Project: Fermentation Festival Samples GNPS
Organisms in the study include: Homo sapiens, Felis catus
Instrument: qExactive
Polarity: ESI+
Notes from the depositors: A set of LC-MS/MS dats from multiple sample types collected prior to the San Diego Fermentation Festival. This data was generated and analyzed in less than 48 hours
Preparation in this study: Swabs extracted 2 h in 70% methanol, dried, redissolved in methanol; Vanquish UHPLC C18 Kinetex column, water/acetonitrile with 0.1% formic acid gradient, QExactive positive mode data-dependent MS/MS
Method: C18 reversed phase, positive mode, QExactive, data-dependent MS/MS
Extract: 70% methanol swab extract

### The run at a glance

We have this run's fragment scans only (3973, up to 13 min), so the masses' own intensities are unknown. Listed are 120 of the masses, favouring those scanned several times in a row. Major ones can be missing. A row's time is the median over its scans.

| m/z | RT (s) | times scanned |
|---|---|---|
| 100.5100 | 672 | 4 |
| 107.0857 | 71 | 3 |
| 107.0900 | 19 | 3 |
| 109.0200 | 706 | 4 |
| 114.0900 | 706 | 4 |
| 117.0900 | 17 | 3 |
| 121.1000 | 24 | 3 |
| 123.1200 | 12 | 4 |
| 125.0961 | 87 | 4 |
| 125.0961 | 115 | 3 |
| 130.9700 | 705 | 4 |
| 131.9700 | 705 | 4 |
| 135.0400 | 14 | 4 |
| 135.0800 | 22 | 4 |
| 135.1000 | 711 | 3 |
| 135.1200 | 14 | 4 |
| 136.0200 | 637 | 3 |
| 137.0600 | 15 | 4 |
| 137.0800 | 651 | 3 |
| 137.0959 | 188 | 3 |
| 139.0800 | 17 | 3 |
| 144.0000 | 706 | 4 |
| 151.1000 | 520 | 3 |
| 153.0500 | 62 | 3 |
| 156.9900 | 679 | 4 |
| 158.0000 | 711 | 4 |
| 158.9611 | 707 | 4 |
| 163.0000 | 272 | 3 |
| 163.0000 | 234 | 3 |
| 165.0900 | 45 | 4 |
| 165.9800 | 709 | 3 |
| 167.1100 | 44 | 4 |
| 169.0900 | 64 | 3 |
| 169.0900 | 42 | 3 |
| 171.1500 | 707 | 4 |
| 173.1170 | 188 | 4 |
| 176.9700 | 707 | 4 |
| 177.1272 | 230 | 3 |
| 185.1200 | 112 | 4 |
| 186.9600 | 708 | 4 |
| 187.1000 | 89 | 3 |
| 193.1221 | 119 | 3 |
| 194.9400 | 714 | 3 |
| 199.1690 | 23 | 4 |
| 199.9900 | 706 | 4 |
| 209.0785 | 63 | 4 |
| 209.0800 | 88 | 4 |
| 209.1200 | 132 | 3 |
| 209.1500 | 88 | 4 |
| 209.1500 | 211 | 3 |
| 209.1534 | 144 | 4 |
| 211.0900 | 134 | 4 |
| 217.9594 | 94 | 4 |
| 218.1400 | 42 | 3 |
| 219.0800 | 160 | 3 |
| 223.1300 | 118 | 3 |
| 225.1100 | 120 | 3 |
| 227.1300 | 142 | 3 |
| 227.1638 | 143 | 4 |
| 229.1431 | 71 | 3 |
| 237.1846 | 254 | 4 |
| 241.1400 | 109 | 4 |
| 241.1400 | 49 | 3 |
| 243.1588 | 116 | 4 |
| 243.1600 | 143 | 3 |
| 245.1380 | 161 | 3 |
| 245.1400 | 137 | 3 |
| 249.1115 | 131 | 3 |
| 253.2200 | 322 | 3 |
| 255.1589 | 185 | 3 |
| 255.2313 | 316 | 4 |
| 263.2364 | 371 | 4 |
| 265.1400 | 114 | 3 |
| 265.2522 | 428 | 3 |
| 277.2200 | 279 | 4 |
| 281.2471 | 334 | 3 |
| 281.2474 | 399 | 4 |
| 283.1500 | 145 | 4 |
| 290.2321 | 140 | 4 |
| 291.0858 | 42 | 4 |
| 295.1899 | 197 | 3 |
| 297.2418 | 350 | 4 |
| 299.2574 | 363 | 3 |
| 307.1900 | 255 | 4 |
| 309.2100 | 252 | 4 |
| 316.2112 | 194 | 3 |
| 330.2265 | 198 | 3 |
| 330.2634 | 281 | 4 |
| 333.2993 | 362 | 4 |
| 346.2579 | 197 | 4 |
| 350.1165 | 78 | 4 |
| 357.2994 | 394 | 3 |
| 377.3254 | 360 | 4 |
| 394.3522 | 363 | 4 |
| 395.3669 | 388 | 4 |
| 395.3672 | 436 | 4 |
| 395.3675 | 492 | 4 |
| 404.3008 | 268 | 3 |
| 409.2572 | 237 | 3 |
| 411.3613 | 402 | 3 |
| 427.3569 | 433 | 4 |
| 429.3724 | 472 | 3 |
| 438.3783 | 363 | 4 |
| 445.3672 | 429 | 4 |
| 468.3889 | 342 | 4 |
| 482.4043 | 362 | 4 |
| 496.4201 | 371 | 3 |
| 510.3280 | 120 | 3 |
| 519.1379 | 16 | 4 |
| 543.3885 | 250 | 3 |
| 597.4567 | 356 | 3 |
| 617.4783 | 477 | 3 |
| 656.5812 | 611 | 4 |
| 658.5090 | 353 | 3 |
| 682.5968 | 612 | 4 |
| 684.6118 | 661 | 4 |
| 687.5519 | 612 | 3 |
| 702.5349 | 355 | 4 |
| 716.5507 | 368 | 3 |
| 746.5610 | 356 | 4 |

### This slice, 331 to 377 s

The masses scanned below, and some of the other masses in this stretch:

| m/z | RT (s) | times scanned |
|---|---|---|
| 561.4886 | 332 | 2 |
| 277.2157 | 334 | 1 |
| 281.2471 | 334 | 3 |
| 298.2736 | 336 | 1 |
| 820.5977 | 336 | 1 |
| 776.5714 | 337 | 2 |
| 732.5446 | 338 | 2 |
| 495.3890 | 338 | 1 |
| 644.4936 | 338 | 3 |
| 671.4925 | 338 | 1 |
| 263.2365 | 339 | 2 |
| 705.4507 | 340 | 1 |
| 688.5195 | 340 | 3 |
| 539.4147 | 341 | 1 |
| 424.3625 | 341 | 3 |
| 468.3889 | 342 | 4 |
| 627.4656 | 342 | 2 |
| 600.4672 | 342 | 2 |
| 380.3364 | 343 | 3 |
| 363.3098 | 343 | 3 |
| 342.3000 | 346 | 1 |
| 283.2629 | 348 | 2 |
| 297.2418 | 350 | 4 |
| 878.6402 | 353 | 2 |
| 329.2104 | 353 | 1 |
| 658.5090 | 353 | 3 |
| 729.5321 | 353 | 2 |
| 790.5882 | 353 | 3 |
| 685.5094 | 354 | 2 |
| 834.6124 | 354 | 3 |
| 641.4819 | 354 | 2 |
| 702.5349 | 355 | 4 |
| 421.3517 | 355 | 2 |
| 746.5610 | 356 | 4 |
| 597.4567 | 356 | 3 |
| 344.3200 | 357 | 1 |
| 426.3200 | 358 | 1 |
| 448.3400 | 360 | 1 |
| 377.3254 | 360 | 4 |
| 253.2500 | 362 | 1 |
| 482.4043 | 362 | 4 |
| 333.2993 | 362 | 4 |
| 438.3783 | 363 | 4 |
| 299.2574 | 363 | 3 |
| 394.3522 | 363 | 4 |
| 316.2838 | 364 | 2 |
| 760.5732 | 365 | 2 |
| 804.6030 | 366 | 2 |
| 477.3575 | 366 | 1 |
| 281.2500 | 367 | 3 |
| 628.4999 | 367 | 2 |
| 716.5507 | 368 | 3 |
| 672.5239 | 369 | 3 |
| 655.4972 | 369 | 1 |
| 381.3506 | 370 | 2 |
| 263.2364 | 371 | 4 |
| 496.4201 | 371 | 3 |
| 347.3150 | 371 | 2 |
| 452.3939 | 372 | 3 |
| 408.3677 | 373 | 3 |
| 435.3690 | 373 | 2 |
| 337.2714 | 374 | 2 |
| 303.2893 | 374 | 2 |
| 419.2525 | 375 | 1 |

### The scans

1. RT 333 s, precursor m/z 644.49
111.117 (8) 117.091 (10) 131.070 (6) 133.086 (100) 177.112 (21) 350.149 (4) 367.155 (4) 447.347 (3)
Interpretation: Low-mass fragments fit 133.086 C6H13O3+, 131.070 C6H11O3+, 117.091 C6H13O2+, 111.117 C8H15+. No confident formula. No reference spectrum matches.

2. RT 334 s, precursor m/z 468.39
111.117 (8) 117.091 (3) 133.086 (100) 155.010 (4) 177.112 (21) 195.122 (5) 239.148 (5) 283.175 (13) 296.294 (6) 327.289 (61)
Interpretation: Low-mass fragments fit 133.086 C6H13O3+, 111.117 C8H15+. No confident formula. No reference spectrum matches.

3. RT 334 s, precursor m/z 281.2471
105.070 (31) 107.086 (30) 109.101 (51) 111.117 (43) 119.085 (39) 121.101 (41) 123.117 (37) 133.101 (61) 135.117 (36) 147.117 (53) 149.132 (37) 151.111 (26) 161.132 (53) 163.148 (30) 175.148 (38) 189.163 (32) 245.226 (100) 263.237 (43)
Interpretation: [M+H]+ of C18H32O2. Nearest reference: FA 18:2; the fit is partial. Double-bond position and branching are not determined.
Peak formulas, by exact mass: 105.070 = C8H9+; 107.086 = C8H11+; 109.101 = C8H13+; 111.117 = C8H15+; 119.085 = C9H11+; 123.117 = C9H15+; 133.101 = C10H13+; 135.117 = C10H15+; 147.117 = C11H15+; 149.132 = C11H17+; 151.111 = C10H15O+; 163.148 = C12H19+; 245.226 = C18H29+ (loss of 2 H2O); 263.237 = C18H31O+ (loss of H2O)

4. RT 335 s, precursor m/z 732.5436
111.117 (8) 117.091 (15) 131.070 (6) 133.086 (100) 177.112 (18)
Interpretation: Low-mass fragments fit 133.086 C6H13O3+, 131.070 C6H11O3+, 117.091 C6H13O2+, 111.117 C8H15+. No confident formula. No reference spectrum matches.

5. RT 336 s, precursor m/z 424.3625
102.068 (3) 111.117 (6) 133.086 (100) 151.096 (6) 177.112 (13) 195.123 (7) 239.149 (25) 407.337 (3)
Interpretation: Low-mass fragments fit 133.086 C6H13O3+, 111.117 C8H15+. No confident formula. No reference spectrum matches.

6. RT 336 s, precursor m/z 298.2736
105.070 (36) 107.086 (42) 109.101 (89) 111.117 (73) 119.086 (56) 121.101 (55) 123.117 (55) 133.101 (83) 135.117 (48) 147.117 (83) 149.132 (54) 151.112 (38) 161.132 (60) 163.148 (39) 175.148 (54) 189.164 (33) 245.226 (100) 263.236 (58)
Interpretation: Elutes with scan 3, and together they fit one molecule, C18H32O2, as [M+H]+ there and [M+NH4]+ here. Going by this scan only: Low-mass fragments fit 123.117 C9H15+, 111.117 C8H15+, 109.101 C8H13+. No confident formula. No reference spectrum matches.

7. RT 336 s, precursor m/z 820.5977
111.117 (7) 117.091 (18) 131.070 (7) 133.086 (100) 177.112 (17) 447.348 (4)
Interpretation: Low-mass fragments fit 133.086 C6H13O3+, 131.070 C6H11O3+, 117.091 C6H13O2+, 111.117 C8H15+. No confident formula. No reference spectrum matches.

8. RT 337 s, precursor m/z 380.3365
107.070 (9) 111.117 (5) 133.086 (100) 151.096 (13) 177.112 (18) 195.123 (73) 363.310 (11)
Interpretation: Low-mass fragments fit 133.086 C6H13O3+, 111.117 C8H15+, 107.070 C4H11O3+. No confident formula. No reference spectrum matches.

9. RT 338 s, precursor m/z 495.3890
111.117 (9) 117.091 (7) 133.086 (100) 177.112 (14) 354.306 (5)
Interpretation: Low-mass fragments fit 133.086 C6H13O3+, 117.091 C6H13O2+, 111.117 C8H15+. No confident formula. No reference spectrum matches.

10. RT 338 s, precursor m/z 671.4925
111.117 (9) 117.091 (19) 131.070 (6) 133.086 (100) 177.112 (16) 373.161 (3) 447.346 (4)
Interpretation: Low-mass fragments fit 133.086 C6H13O3+, 131.070 C6H11O3+, 117.091 C6H13O2+, 111.117 C8H15+. No confident formula. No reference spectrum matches.

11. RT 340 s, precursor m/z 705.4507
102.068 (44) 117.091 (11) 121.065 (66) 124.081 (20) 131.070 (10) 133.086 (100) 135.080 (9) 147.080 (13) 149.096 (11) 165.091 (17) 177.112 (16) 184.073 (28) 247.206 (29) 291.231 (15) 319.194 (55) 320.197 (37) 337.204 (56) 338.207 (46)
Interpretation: Low-mass fragments fit 149.096 C10H13O+, 135.080 C9H11O+, 133.086 C6H13O3+, 131.070 C6H11O3+, 121.065 C8H9O+, 117.091 C6H13O2+. No confident formula. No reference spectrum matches.

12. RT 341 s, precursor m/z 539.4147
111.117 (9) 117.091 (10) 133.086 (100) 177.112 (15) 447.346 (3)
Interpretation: Low-mass fragments fit 133.086 C6H13O3+, 117.091 C6H13O2+, 111.117 C8H15+. No confident formula. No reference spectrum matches.

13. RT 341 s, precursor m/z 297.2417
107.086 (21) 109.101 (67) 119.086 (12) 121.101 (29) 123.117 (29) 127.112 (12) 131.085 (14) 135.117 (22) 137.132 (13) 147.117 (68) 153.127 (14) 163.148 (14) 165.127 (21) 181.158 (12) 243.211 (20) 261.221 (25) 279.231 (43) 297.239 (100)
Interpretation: Level 3: C18H32O3 | [M+H]+ | FA 18:2;O or isomer. Only the carbons, unsaturation and extra oxygens of the chain are known.
Peak formulas, by exact mass: 107.086 = C8H11+; 109.101 = C8H13+; 119.086 = C9H11+; 123.117 = C9H15+; 127.112 = C8H15O+; 131.085 = C10H11+; 135.117 = C10H15+; 137.132 = C10H17+; 147.117 = C11H15+; 153.127 = C10H17O+; 163.148 = C12H19+; 165.127 = C11H17O+; 181.158 = C12H21O+; 243.211 = C18H27+ (loss of 3 H2O); 261.221 = C18H29O+ (loss of 2 H2O); 279.231 = C18H31O2+ (loss of H2O); 297.239 = C18H33O3+ (precursor)

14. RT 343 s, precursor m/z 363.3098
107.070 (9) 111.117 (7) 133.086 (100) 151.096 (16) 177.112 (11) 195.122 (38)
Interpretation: [M+H]+ of 3,6,9,12-Tetraoxatetracosan-1-ol (C20H42O5); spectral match. CCCCCCCCCCCCOCCOCCOCCOCCO The spectrum does not place double bonds or branches.
Peak formulas, by exact mass: 151.096 = C6H15O4+; 195.122 = C8H19O5+

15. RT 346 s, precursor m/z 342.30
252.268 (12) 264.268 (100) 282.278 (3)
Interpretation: Lipid Cer 18:1;O2/2:0 (C20H39NO3, [M+H]+), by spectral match. Double-bond positions are not determined.
Peak formulas, by exact mass: 252.268 = C17H34N+ (loss of C3H6O3); 264.268 = C18H34N+ (loss of C2H6O3)

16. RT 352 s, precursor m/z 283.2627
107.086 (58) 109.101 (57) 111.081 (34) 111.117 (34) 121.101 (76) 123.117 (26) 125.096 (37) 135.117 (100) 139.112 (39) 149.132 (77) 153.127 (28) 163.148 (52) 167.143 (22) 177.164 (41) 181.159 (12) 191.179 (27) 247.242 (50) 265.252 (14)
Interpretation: Level 3: C18H34O2 | [M+H]+ | FA 18:1 or isomer. Double-bond position and branching are not determined.
Peak formulas, by exact mass: 107.086 = C8H11+; 109.101 = C8H13+; 111.081 = C7H11O+; 111.117 = C8H15+; 123.117 = C9H15+; 125.096 = C8H13O+; 135.117 = C10H15+; 139.112 = C9H15O+; 149.132 = C11H17+; 153.127 = C10H17O+; 167.143 = C11H19O+; 181.159 = C12H21O+; 247.242 = C18H31+ (loss of 2 H2O); 265.252 = C18H33O+ (loss of H2O)

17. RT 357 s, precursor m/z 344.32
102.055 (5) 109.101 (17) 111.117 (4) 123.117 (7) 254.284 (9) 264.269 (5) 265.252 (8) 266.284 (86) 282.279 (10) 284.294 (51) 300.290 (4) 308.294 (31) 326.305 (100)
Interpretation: Low-mass fragments fit 123.117 C9H15+, 109.101 C8H13+, 102.055 C4H8NO2+. No confident formula. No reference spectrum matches.

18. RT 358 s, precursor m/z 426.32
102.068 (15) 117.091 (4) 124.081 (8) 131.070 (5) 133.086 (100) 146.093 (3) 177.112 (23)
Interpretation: Low-mass fragments fit 133.086 C6H13O3+, 131.070 C6H11O3+. No confident formula. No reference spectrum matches.

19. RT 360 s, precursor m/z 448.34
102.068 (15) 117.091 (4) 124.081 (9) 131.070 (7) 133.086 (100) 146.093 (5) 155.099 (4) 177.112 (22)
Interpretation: Low-mass fragments fit 133.086 C6H13O3+, 131.070 C6H11O3+. No confident formula. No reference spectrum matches.

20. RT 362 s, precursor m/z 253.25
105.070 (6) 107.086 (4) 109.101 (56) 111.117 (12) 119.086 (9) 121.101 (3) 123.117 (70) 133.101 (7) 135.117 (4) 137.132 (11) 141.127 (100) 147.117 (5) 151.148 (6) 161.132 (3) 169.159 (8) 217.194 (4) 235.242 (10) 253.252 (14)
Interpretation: No confident formula. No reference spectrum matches.

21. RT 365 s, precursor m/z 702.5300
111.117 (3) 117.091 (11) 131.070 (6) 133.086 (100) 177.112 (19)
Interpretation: Low-mass fragments fit 133.086 C6H13O3+, 131.070 C6H11O3+, 117.091 C6H13O2+. No confident formula. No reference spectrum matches.

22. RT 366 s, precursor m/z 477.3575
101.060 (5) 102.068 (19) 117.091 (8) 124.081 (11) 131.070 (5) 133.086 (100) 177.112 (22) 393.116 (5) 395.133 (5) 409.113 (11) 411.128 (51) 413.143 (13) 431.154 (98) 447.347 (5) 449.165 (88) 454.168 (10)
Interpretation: Low-mass fragments fit 133.086 C6H13O3+, 131.070 C6H11O3+, 117.091 C6H13O2+. No confident formula. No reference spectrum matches.

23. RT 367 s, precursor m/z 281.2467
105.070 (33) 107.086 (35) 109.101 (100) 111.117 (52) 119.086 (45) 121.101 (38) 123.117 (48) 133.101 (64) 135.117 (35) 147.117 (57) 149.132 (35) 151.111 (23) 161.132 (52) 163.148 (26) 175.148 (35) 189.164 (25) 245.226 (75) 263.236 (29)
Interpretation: Level 3: C18H32O2 | [M+H]+ | FA 18:2 or isomer.
Peak formulas, by exact mass: 105.070 = C8H9+; 107.086 = C8H11+; 109.101 = C8H13+; 111.117 = C8H15+; 119.086 = C9H11+; 123.117 = C9H15+; 133.101 = C10H13+; 135.117 = C10H15+; 147.117 = C11H15+; 149.132 = C11H17+; 151.111 = C10H15O+; 163.148 = C12H19+; 245.226 = C18H29+ (loss of 2 H2O); 263.236 = C18H31O+ (loss of H2O)

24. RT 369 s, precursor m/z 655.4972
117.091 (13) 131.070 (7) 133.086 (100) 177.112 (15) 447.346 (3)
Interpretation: Low-mass fragments fit 133.086 C6H13O3+, 131.070 C6H11O3+, 117.091 C6H13O2+. No confident formula. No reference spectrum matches.

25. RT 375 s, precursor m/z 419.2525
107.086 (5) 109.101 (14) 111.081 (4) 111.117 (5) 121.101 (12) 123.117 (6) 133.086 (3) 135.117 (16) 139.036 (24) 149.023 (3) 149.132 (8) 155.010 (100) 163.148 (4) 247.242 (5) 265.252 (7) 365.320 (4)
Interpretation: Low-mass fragments fit 149.132 C11H17+, 135.117 C10H15+, 123.117 C9H15+, 109.101 C8H13+. No confident formula. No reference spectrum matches.

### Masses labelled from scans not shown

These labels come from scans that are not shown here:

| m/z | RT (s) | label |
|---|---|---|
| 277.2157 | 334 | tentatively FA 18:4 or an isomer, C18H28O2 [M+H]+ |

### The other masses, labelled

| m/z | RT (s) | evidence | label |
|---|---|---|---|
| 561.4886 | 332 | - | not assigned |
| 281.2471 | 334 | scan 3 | tentatively FA 18:2 or an isomer, C18H32O2 [M+H]+ |
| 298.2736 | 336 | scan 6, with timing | probably [M+NH4]+ of the molecule that gives 281.2471 (tentatively FA 18:2 or an isomer) |
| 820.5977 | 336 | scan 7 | not assigned |
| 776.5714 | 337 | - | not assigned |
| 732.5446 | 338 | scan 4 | not assigned |
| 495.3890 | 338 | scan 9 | not assigned |
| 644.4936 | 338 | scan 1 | not assigned |
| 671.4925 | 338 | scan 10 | not assigned |
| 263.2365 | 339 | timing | probably [M+H-H2O]+ of the molecule that gives 281.2471 (tentatively FA 18:2 or an isomer) |
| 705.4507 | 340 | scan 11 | not assigned |
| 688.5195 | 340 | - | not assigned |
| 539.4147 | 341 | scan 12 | not assigned |
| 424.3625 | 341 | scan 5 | not assigned |
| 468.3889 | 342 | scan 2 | not assigned |
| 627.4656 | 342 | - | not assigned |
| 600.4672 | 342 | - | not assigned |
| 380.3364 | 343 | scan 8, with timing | probably [M+NH4]+ of the molecule that gives 363.3098 (putatively 3,6,9,12-Tetraoxatetracosan-1-ol or an isomer), usually a lab contaminant |
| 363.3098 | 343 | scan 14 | putatively 3,6,9,12-Tetraoxatetracosan-1-ol or an isomer, C20H42O5 [M+H]+, usually a lab contaminant |
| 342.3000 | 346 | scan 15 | putatively Cer 18:1;O2/2:0, C20H39NO3 [M+H]+ |
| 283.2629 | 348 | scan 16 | tentatively FA 18:1 or an isomer, C18H34O2 [M+H]+ |
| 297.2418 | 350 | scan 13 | tentatively FA 18:2;O or an isomer, C18H32O3 [M+H]+ |
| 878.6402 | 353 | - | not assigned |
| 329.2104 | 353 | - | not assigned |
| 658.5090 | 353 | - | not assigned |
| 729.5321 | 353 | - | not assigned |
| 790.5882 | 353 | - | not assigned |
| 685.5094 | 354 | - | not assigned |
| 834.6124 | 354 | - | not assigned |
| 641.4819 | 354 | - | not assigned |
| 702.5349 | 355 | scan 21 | not assigned |
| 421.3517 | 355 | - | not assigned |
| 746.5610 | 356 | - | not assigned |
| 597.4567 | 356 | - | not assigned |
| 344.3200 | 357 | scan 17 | not assigned |
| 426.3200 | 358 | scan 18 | not assigned |
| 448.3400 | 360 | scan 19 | not assigned |
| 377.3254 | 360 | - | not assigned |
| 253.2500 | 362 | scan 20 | not assigned |
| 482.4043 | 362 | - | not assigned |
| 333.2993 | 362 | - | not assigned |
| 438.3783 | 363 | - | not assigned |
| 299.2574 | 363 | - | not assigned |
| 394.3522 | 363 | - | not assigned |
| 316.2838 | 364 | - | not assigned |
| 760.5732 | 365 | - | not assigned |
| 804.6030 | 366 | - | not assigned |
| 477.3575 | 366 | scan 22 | not assigned |
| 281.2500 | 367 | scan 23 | tentatively FA 18:2 or an isomer, C18H32O2 [M+H]+ |
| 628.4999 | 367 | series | probably an ethoxylated polymer, in a series with steps of C2H4O |
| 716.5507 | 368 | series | probably an ethoxylated polymer, in a series with steps of C2H4O |
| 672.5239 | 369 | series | probably an ethoxylated polymer, in a series with steps of C2H4O |
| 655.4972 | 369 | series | probably an ethoxylated polymer, in a series with steps of C2H4O |
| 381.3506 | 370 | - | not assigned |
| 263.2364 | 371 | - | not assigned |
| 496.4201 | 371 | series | probably an ethoxylated polymer, in a series with steps of C2H4O |
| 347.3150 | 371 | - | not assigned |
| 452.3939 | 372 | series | probably an ethoxylated polymer, in a series with steps of C2H4O |
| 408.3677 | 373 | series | probably an ethoxylated polymer, in a series with steps of C2H4O |
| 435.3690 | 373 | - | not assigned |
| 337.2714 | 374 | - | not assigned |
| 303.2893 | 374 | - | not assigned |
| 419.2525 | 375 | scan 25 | not assigned |

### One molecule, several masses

- At 334 s, 3 masses probably come from one molecule, tentatively FA 18:2 or an isomer (C18H32O2): 281.2471 [M+H]+, 298.2736 [M+NH4]+ and 263.2365 [M+H-H2O]+.
- At 343 s, 2 masses probably come from one molecule, putatively 3,6,9,12-Tetraoxatetracosan-1-ol or an isomer (C20H42O5), usually a lab contaminant: 363.3098 [M+H]+ and 380.3364 [M+NH4]+.